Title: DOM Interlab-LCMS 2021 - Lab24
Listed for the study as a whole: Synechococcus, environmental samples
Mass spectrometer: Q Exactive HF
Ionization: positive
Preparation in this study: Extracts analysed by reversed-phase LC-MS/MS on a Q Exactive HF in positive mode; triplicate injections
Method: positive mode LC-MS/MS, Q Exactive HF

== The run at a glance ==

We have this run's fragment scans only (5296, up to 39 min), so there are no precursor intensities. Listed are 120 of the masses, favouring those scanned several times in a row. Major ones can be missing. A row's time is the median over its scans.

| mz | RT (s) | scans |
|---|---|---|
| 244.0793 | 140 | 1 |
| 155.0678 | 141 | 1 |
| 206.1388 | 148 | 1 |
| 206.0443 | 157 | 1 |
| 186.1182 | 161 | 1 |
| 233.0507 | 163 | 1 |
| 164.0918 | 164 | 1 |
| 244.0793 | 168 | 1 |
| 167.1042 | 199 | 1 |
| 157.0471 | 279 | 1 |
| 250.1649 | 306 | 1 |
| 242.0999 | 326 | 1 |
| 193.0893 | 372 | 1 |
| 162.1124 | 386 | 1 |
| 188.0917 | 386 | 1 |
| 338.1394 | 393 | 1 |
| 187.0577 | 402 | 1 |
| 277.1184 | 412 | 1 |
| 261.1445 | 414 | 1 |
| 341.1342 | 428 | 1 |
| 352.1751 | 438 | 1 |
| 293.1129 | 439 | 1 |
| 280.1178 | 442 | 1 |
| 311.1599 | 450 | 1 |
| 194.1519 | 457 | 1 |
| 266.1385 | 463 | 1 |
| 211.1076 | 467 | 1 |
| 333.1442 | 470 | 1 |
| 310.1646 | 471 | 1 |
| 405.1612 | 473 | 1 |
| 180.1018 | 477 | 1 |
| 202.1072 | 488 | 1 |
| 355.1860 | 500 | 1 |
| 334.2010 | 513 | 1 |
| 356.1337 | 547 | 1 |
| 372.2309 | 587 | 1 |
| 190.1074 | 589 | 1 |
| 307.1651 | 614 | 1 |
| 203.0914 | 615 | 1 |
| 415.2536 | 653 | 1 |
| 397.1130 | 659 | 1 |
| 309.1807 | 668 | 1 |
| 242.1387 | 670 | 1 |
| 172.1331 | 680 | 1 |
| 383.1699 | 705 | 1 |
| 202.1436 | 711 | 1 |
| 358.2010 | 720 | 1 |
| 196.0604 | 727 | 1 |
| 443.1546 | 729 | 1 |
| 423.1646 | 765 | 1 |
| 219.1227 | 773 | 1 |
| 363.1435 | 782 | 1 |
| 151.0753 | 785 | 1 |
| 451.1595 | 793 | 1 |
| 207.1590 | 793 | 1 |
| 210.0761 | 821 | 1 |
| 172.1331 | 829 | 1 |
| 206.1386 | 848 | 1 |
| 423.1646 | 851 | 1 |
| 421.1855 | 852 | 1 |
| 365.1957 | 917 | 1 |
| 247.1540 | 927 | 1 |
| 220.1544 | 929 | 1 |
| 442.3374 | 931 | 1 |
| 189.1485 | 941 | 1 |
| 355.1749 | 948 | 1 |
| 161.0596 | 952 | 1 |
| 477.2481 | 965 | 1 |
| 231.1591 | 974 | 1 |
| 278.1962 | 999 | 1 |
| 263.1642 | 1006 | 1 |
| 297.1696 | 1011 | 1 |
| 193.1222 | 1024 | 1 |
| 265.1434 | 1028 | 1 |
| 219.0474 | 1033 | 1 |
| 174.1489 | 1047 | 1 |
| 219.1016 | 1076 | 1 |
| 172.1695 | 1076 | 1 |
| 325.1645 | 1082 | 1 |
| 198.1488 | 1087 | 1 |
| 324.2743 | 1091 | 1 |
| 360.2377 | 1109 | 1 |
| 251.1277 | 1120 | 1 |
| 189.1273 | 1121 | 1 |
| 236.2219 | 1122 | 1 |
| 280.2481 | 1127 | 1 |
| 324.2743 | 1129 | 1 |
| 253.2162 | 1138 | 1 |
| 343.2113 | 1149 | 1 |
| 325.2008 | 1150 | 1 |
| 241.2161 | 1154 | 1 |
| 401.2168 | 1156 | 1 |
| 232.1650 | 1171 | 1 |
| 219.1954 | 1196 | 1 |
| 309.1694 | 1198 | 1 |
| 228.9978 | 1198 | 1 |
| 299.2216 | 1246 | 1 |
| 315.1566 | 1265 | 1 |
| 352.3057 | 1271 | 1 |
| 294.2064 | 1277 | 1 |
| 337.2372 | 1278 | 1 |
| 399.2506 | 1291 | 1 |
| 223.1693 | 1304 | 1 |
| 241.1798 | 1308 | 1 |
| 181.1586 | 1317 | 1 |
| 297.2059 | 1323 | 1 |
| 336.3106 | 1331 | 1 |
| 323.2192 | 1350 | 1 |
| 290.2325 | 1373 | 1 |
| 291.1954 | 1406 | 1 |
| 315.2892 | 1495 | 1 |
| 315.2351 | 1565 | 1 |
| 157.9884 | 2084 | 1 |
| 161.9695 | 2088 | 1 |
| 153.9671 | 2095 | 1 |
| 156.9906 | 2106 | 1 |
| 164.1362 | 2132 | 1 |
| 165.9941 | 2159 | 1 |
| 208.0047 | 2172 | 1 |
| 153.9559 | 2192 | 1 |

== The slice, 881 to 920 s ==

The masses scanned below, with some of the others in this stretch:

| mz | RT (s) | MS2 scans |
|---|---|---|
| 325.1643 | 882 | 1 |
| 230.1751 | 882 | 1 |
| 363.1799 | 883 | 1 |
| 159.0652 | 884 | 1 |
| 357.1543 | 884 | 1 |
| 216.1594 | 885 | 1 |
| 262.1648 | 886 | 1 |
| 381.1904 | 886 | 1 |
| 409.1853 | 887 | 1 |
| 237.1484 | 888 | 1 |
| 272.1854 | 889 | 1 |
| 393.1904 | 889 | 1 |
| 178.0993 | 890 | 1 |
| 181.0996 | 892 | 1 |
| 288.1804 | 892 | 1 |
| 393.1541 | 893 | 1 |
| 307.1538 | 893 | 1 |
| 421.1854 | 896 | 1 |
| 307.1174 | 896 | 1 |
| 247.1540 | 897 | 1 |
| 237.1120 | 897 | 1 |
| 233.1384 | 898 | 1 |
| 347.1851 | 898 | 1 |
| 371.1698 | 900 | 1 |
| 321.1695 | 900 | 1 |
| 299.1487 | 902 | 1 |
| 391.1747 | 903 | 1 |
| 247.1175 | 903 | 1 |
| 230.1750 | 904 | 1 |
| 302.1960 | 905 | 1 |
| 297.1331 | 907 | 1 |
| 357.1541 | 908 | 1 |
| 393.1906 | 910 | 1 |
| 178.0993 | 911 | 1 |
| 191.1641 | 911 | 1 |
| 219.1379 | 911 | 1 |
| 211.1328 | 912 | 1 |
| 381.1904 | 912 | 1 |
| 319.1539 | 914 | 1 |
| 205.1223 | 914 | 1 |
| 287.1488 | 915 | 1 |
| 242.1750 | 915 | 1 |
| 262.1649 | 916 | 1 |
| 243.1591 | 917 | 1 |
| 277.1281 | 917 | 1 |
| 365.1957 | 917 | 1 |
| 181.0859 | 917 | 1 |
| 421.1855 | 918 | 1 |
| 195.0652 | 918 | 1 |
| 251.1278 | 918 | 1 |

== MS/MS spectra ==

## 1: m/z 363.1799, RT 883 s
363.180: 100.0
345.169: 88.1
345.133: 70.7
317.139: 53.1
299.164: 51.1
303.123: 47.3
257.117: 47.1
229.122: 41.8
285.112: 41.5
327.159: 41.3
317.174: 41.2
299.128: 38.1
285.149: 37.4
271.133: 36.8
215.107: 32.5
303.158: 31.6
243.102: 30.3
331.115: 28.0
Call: Likely formula C20H26O6 ([M+H]+, ion C20H27O6+). (p = 0.83).
Annotated peaks: 363.180 C20H27O6+ (precursor) | 345.169 C20H25O5+ | 327.159 C20H23O4+ | 317.174 C19H25O4+ | 317.139 C18H21O5+ | 303.158 C18H23O4+ | 303.123 C17H19O5+ | 299.164 C19H23O3+ | 299.128 C18H19O4+ | 285.149 C18H21O3+ | 285.112 C17H17O4+ | 271.133 C17H19O3+ | 257.117 C16H17O3+ | 243.102 C15H15O3+ | 229.122 C15H17O2+ | 215.107 C14H15O2+

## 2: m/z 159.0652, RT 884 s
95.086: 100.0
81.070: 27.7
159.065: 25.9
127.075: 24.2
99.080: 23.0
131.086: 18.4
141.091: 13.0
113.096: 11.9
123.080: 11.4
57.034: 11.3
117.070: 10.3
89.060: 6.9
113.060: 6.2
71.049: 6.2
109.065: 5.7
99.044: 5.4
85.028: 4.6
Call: The ion is C7H11O4+.

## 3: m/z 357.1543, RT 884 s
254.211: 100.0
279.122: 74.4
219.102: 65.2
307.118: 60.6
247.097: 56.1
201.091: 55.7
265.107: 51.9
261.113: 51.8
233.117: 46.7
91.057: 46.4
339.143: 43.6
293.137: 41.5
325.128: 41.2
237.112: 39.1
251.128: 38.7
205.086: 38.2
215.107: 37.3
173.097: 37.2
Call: Likely formula C17H24O8 ([M+H]+, ion C17H25O8+). (p = 0.94).
Annotated peaks: 325.128 C16H21O7+ | 307.118 C16H19O6+ | 279.122 C15H19O5+ | 265.107 C14H17O5+ | 261.113 C15H17O4+ | 251.128 C14H19O4+ | 247.097 C14H15O4+ | 237.112 C13H17O4+ | 233.117 C14H17O3+ | 219.102 C13H15O3+ | 215.107 C14H15O2+ | 205.086 C12H13O3+ | 173.097 C12H13O+

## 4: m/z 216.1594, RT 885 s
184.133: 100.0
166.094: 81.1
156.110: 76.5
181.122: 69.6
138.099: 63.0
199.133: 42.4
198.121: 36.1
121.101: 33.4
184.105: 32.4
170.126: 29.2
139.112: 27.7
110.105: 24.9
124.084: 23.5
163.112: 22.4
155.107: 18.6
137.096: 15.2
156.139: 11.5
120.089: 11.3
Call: The ion is C11H22NO3+. Much of the strong signal is not assigned to this ion.

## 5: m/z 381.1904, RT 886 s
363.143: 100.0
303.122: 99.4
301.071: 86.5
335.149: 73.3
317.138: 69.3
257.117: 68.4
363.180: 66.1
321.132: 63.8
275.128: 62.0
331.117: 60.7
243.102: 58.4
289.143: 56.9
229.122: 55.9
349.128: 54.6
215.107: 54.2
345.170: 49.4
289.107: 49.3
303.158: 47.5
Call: Likely formula C20H28O7 ([M+H]+, ion C20H29O7+). (p = 0.94).
Annotated peaks: 363.180 C20H27O6+ | 345.170 C20H25O5+ | 335.149 C18H23O6+ | 317.138 C18H21O5+ | 303.122 C17H19O5+ | 289.143 C17H21O4+ | 275.128 C16H19O4+ | 229.122 C15H17O2+ | 215.107 C14H15O2+

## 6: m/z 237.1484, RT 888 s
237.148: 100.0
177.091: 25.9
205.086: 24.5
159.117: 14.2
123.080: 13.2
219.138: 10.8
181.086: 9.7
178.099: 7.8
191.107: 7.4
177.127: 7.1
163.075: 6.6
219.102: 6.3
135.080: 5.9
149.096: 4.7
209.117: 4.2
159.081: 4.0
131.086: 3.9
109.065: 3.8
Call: Likely formula C14H20O3 ([M+H]+, ion C14H21O3+). (p = 0.83).
Annotated peaks: 237.148 C14H21O3+ (precursor) | 219.138 C14H19O2+ | 209.117 C12H17O3+ | 191.107 C12H15O2+ | 181.086 C10H13O3+ | 178.099 C11H14O2+• | 177.127 C12H17O+ | 177.091 C11H13O2+ | 163.075 C10H11O2+ | 159.117 C12H15+ | 159.081 C11H11O+ | 149.096 C10H13O+ | 135.080 C9H11O+ | 131.086 C10H11+ | 123.080 C8H11O+ | 109.065 C7H9O+

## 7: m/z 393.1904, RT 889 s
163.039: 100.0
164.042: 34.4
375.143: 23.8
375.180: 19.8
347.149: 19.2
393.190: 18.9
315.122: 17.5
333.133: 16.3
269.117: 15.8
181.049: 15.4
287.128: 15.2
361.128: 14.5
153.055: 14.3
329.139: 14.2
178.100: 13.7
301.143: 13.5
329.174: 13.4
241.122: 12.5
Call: Tentative composition C21H29O7+. (p = 0.72).
Annotated peaks: 393.190 C21H29O7+ (precursor) | 375.180 C21H27O6+ | 347.149 C19H23O6+ | 333.133 C18H21O6+ | 329.174 C20H25O4+ | 329.139 C19H21O5+ | 315.122 C18H19O5+ | 301.143 C18H21O4+ | 287.128 C17H19O4+ | 241.122 C16H17O2+ | 181.049 C9H9O4+ | 178.100 C11H14O2+• | 163.039 C9H7O3+ | 153.055 C8H9O3+

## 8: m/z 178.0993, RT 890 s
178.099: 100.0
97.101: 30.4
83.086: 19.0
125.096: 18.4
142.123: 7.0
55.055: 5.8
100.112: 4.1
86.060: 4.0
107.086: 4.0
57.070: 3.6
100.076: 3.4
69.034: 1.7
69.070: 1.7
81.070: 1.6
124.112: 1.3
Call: Tentatively 8-chlorooctanamide, NC(=O)CCCCCCCCl (C8H16ClNO, [M+H]+). (p = 0.63). Likely class: Fatty Acyls.
Annotated peaks: 178.099 C8H17ClNO+ (precursor) | 142.123 C8H16NO+ | 124.112 C8H14N+ | 100.112 C6H14N+ | 100.076 C5H10NO+ | 97.101 C7H13+ | 86.060 C4H8NO+ | 83.086 C6H11+ | 81.070 C6H9+ | 69.070 C5H9+ | 69.034 C4H5O+ | 57.070 C4H9+ | 55.055 C4H7+
Chance of each structure for C8H16ClNO [M+H]+: 8-chlorooctanamide, NC(=O)CCCCCCCCl, p=63% | not listed, p=37%

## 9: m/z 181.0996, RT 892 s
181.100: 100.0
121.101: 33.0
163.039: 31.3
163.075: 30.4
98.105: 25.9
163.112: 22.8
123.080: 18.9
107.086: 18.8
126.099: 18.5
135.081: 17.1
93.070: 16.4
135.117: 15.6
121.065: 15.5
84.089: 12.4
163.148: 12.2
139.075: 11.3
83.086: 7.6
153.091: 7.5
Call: Fragments with one fitting formula: 107.086 C8H11+, 93.070 C7H9+. No confident formula. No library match.

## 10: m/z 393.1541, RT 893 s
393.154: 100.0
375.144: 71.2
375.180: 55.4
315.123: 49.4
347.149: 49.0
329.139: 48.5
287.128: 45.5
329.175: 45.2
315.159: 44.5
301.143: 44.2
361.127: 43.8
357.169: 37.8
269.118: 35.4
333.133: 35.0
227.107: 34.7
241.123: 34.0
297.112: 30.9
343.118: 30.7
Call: Likely formula C20H24O8 ([M+H]+, ion C20H25O8+). (p = 0.87).
Annotated peaks: 393.154 C20H25O8+ (precursor) | 375.144 C20H23O7+ | 361.127 C19H21O7+ | 347.149 C19H23O6+ | 343.118 C19H19O6+ | 333.133 C18H21O6+ | 329.139 C19H21O5+ | 315.159 C19H23O4+ | 315.123 C18H19O5+ | 301.143 C18H21O4+ | 297.112 C18H17O4+ | 287.128 C17H19O4+ | 269.118 C17H17O3+ | 241.123 C16H17O2+ | 227.107 C15H15O2+

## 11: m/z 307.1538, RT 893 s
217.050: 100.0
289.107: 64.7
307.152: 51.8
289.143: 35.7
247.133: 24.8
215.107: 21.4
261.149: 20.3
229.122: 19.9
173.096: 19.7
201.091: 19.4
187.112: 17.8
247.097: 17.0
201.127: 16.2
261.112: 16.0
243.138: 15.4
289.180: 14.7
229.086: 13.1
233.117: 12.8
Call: Losses from the precursor: H2O to 289.143, CH2O2 to 261.149, C2H6O to 261.112, C2H4O2 to 247.133. No confident formula. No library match.

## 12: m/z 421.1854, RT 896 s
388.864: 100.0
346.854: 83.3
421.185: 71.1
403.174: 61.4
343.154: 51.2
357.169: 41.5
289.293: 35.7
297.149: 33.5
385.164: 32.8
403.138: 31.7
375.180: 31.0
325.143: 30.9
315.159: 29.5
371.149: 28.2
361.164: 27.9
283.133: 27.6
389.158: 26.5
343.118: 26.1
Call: Likely formula C22H28O8 ([M+H]+, ion C22H29O8+). (p = 0.91).
Annotated peaks: 421.185 C22H29O8+ (precursor) | 403.174 C22H27O7+ | 385.164 C22H25O6+ | 375.180 C21H27O6+ | 371.149 C21H23O6+ | 361.164 C20H25O6+ | 357.169 C21H25O5+ | 343.154 C20H23O5+ | 343.118 C19H19O6+ | 325.143 C20H21O4+ | 315.159 C19H23O4+ | 297.149 C19H21O3+ | 283.133 C18H19O3+

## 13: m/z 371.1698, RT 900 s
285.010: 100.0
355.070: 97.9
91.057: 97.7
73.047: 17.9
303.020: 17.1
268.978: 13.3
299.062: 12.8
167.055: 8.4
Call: Likely siloxane background ion. (p = 0.95)

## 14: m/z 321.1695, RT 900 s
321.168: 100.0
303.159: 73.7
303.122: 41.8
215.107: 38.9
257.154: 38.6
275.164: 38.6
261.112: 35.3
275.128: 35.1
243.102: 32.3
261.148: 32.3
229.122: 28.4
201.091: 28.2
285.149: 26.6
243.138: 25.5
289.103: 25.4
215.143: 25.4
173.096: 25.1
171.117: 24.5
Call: Likely formula C18H24O5 ([M+H]+, ion C18H25O5+). (p = 0.84).
Annotated peaks: 321.168 C18H25O5+ (precursor) | 303.159 C18H23O4+ | 285.149 C18H21O3+ | 275.164 C17H23O3+ | 275.128 C16H19O4+ | 261.148 C16H21O3+ | 261.112 C15H17O4+ | 257.154 C17H21O2+ | 243.138 C16H19O2+ | 243.102 C15H15O3+ | 229.122 C15H17O2+ | 215.143 C15H19O+ | 215.107 C14H15O2+ | 201.091 C13H13O2+ | 173.096 C12H13O+ | 171.117 C13H15+

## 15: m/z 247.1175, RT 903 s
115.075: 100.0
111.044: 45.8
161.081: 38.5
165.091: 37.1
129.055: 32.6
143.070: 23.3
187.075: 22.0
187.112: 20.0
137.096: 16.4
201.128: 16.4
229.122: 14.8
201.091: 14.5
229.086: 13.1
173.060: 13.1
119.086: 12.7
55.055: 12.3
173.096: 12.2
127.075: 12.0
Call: Likely formula C11H18O6 ([M+H]+, ion C11H19O6+). (p = 0.87).
Annotated peaks: 165.091 C10H13O2+ | 161.081 C7H13O4+ | 143.070 C7H11O3+ | 137.096 C9H13O+ | 129.055 C6H9O3+ | 127.075 C7H11O2+ | 119.086 C9H11+ | 115.075 C6H11O2+ | 111.044 C6H7O2+ | 55.055 C4H7+

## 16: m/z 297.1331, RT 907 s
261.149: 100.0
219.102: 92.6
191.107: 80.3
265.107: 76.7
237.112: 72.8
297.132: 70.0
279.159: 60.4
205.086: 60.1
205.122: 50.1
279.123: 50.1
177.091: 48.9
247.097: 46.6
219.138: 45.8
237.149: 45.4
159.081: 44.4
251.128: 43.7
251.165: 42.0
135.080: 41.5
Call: Likely formula C15H20O6 ([M+H]+, ion C15H21O6+). (p = 0.77).
Annotated peaks: 297.132 C15H21O6+ (precursor) | 279.123 C15H19O5+ | 265.107 C14H17O5+ | 251.128 C14H19O4+ | 247.097 C14H15O4+ | 237.112 C13H17O4+ | 219.138 C14H19O2+ | 219.102 C13H15O3+ | 205.122 C13H17O2+ | 205.086 C12H13O3+ | 191.107 C12H15O2+ | 177.091 C11H13O2+ | 159.081 C11H11O+ | 135.080 C9H11O+

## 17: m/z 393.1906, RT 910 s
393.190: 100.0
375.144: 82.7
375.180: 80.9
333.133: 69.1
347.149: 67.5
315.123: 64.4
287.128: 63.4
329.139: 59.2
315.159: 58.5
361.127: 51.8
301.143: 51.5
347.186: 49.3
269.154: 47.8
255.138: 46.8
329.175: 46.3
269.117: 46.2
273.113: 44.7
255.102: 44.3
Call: The ion is C21H29O7+. (p = 0.98).
Annotated peaks: 393.190 C21H29O7+ (precursor) | 375.180 C21H27O6+ | 347.186 C20H27O5+ | 347.149 C19H23O6+ | 333.133 C18H21O6+ | 329.175 C20H25O4+ | 329.139 C19H21O5+ | 315.159 C19H23O4+ | 315.123 C18H19O5+ | 301.143 C18H21O4+ | 287.128 C17H19O4+ | 273.113 C16H17O4+ | 269.154 C18H21O2+ | 255.138 C17H19O2+

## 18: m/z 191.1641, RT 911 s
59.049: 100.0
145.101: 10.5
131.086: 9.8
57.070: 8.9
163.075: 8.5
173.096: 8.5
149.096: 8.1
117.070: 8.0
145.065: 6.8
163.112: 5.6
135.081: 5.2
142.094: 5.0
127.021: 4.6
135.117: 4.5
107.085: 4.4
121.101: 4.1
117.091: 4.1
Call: Likely formula C10H22O3 ([M+H]+, ion C10H23O3+). (p = 0.94). Likely class: Organooxygen compounds.
Annotated peaks: 121.101 C9H13+ | 117.091 C6H13O2+ | 107.085 C8H11+ | 59.049 C3H7O+ | 57.070 C4H9+

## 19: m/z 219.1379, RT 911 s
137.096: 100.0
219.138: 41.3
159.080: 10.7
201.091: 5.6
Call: The ion is C14H19O2+. (p = 1.00).
Annotated peaks: 219.138 C14H19O2+ (precursor) | 159.080 C11H11O+ | 137.096 C9H13O+

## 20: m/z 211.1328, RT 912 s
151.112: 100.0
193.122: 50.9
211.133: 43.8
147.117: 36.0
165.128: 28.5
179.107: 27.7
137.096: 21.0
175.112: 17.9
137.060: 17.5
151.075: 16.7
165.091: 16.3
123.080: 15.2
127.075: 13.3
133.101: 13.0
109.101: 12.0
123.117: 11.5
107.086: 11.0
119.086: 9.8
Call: The ion is C12H19O3+. (p = 1.00).
Annotated peaks: 211.133 C12H19O3+ (precursor) | 193.122 C12H17O2+ | 179.107 C11H15O2+ | 175.112 C12H15O+ | 165.128 C11H17O+ | 165.091 C10H13O2+ | 151.112 C10H15O+ | 151.075 C9H11O2+ | 147.117 C11H15+ | 137.096 C9H13O+ | 137.060 C8H9O2+ | 133.101 C10H13+ | 127.075 C7H11O2+ | 123.117 C9H15+ | 123.080 C8H11O+ | 119.086 C9H11+ | 109.101 C8H13+ | 107.086 C8H11+

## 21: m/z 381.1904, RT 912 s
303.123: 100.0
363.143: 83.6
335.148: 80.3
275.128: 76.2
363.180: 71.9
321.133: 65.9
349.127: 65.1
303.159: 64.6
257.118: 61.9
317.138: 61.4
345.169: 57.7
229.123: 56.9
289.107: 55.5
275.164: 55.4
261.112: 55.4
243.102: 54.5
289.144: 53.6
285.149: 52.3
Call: Likely formula C20H28O7 ([M+H]+, ion C20H29O7+). (p = 0.94).
Annotated peaks: 363.180 C20H27O6+ | 345.169 C20H25O5+ | 335.148 C18H23O6+ | 321.133 C17H21O6+ | 317.138 C18H21O5+ | 303.159 C18H23O4+ | 303.123 C17H19O5+ | 289.144 C17H21O4+ | 285.149 C18H21O3+ | 275.164 C17H23O3+ | 275.128 C16H19O4+ | 261.112 C15H17O4+ | 229.123 C15H17O2+

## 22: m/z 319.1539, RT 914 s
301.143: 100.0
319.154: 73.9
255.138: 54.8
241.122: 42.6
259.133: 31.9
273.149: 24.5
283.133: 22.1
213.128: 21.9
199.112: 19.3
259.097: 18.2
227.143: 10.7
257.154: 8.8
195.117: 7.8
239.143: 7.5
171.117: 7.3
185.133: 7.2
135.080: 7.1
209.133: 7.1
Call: The ion is C18H23O5+. (p = 1.00).
Annotated peaks: 319.154 C18H23O5+ (precursor) | 301.143 C18H21O4+ | 283.133 C18H19O3+ | 273.149 C17H21O3+ | 259.133 C16H19O3+ | 259.097 C15H15O4+ | 257.154 C17H21O2+ | 255.138 C17H19O2+ | 241.122 C16H17O2+ | 239.143 C17H19O+ | 227.143 C16H19O+ | 213.128 C15H17O+ | 209.133 C16H17+ | 199.112 C14H15O+ | 195.117 C15H15+ | 185.133 C14H17+ | 171.117 C13H15+ | 135.080 C9H11O+

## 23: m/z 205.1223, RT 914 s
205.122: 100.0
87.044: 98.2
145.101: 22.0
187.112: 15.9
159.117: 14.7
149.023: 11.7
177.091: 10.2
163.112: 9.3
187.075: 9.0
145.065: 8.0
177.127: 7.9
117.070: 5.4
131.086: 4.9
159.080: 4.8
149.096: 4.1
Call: The ion is C13H17O2+. (p = 0.99).
Annotated peaks: 205.122 C13H17O2+ (precursor) | 187.112 C13H15O+ | 177.127 C12H17O+ | 177.091 C11H13O2+ | 163.112 C11H15O+ | 159.117 C12H15+ | 159.080 C11H11O+ | 149.096 C10H13O+ | 145.101 C11H13+ | 145.065 C10H9O+ | 131.086 C10H11+ | 117.070 C9H9+ | 87.044 C4H7O2+

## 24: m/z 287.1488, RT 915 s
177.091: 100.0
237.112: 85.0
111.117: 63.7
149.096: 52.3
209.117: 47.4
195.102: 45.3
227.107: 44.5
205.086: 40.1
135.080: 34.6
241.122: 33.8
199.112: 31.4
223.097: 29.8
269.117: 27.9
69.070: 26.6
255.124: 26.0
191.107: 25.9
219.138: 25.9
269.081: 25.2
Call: Likely formula C14H22O6 ([M+H]+, ion C14H23O6+). (p = 0.96).
Annotated peaks: 255.124 C13H19O5+ | 237.112 C13H17O4+ | 223.097 C12H15O4+ | 209.117 C12H17O3+ | 205.086 C12H13O3+ | 195.102 C11H15O3+ | 191.107 C12H15O2+ | 177.091 C11H13O2+ | 149.096 C10H13O+ | 135.080 C9H11O+ | 111.117 C8H15+ | 69.070 C5H9+

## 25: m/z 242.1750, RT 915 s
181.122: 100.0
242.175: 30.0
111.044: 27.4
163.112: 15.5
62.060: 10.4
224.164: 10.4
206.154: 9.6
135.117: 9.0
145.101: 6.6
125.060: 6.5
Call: The ion is C13H24NO3+. (p = 1.00).
Annotated peaks: 242.175 C13H24NO3+ (precursor) | 224.164 C13H22NO2+ | 206.154 C13H20NO+ | 181.122 C11H17O2+ | 163.112 C11H15O+ | 145.101 C11H13+ | 135.117 C10H15+ | 125.060 C7H9O2+ | 111.044 C6H7O2+ | 62.060 C2H8NO+

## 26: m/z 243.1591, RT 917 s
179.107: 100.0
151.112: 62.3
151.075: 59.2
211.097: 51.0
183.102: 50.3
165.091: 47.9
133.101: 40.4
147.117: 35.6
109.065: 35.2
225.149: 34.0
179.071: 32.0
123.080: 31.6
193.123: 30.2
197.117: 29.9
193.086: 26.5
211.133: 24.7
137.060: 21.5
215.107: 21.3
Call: Likely formula C13H22O4 ([M+H]+, ion C13H23O4+). (p = 0.87).
Annotated peaks: 225.149 C13H21O3+ | 211.133 C12H19O3+ | 197.117 C11H17O3+ | 193.123 C12H17O2+ | 183.102 C10H15O3+ | 179.107 C11H15O2+ | 165.091 C10H13O2+ | 151.112 C10H15O+ | 147.117 C11H15+ | 133.101 C10H13+ | 123.080 C8H11O+ | 109.065 C7H9O+

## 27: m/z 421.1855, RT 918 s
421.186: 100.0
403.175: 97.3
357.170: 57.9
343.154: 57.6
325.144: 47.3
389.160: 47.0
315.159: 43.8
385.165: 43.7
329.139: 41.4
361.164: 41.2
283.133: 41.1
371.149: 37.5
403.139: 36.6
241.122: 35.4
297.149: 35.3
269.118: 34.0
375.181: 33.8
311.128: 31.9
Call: Likely formula C22H28O8 ([M+H]+, ion C22H29O8+). (p = 0.76).
Annotated peaks: 421.186 C22H29O8+ (precursor) | 403.175 C22H27O7+ | 389.160 C21H25O7+ | 385.165 C22H25O6+ | 375.181 C21H27O6+ | 371.149 C21H23O6+ | 361.164 C20H25O6+ | 357.170 C21H25O5+ | 343.154 C20H23O5+ | 329.139 C19H21O5+ | 325.144 C20H21O4+ | 315.159 C19H23O4+ | 311.128 C19H19O4+ | 297.149 C19H21O3+ | 283.133 C18H19O3+ | 269.118 C17H17O3+ | 241.122 C16H17O2+

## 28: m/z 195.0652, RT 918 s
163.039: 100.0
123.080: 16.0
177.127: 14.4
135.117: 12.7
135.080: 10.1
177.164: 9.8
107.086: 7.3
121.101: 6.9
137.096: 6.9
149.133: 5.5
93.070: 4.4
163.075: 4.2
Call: Likely formula C10H10O4 ([M+H]+, ion C10H11O4+). (p = 1.00).
Annotated peaks: 163.039 C9H7O3+ | 123.080 C8H11O+ | 107.086 C8H11+ | 93.070 C7H9+
Chance of each structure for C10H10O4 [M+H]+: Dimethyl phthalate, COC(=O)c1ccccc1C(=O)OC, p=23% | not listed, p=77%

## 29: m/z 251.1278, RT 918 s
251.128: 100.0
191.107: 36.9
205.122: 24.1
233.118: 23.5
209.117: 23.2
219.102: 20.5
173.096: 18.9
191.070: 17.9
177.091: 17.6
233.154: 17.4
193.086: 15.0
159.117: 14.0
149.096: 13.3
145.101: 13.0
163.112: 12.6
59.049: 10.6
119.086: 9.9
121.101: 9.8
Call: Likely formula C14H18O4 ([M+H]+, ion C14H19O4+). (p = 0.83).
Annotated peaks: 251.128 C14H19O4+ (precursor) | 233.118 C14H17O3+ | 219.102 C13H15O3+ | 209.117 C12H17O3+ | 205.122 C13H17O2+ | 193.086 C11H13O3+ | 191.107 C12H15O2+ | 191.070 C11H11O3+ | 177.091 C11H13O2+ | 173.096 C12H13O+ | 163.112 C11H15O+ | 159.117 C12H15+ | 149.096 C10H13O+ | 145.101 C11H13+ | 121.101 C9H13+ | 119.086 C9H11+ | 59.049 C3H7O+

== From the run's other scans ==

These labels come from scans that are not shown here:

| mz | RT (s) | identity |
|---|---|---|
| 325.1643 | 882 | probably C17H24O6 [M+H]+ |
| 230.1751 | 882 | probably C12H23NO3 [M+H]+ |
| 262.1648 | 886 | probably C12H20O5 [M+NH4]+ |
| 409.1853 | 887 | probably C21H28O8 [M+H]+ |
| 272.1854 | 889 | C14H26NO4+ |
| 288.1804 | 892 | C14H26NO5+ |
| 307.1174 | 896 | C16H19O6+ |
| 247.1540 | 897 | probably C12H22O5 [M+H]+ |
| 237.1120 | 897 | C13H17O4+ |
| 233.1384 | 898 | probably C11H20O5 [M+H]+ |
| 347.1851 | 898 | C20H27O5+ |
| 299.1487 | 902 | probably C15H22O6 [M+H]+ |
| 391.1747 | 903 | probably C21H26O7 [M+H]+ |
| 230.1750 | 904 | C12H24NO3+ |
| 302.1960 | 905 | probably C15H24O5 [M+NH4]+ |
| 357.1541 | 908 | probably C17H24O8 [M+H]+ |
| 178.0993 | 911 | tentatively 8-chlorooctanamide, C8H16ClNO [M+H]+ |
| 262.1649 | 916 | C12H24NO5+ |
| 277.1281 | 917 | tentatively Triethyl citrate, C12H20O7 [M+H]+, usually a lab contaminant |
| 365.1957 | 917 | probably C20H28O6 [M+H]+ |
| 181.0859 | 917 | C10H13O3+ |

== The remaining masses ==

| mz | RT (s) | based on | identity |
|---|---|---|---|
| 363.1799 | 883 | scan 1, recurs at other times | probably C20H26O6 [M+H]+ (perhaps background, or a peak's tail) |
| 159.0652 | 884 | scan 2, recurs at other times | probably C7H11O4+ (perhaps background, or a peak's tail) |
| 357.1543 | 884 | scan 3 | probably C17H24O8 [M+H]+ |
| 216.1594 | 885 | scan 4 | probably C11H22NO3+ (the spectrum may be mixed) |
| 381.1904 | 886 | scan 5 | probably C20H28O7 [M+H]+ |
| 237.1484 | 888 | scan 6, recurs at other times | probably C14H20O3 [M+H]+ (perhaps background, or a peak's tail) |
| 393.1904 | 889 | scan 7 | tentatively C21H29O7+ |
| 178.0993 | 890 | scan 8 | tentatively 8-chlorooctanamide, C8H16ClNO [M+H]+ |
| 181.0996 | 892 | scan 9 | no label |
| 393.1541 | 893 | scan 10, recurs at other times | probably C20H24O8 [M+H]+ (perhaps background, or a peak's tail) |
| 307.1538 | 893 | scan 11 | no label |
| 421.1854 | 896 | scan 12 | probably C22H28O8 [M+H]+ |
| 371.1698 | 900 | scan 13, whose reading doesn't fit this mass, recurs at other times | no label (perhaps background, or a peak's tail) |
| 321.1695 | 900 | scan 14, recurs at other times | probably C18H24O5 [M+H]+ (perhaps background, or a peak's tail) |
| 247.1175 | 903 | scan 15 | probably C11H18O6 [M+H]+ |
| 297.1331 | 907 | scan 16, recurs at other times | probably C15H20O6 [M+H]+ (perhaps background, or a peak's tail) |
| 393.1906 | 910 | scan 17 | C21H29O7+ |
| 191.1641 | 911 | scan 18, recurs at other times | probably C10H22O3 [M+H]+ (perhaps background, or a peak's tail) |
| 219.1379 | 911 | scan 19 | C14H19O2+ |
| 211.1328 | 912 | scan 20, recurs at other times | C12H19O3+ (perhaps background, or a peak's tail) |
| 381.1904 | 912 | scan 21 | probably C20H28O7 [M+H]+ |
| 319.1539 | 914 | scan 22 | C18H23O5+ |
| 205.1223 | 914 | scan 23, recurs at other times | C13H17O2+ (perhaps background, or a peak's tail) |
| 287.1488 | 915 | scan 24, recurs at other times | probably C14H22O6 [M+H]+ (perhaps background, or a peak's tail) |
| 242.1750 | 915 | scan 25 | C13H24NO3+ |
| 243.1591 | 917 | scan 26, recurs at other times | probably C13H22O4 [M+H]+ (perhaps background, or a peak's tail) |
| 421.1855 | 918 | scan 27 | probably C22H28O8 [M+H]+ |
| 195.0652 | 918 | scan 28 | probably C10H10O4 [M+H]+ |
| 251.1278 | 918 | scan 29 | probably C14H18O4 [M+H]+ |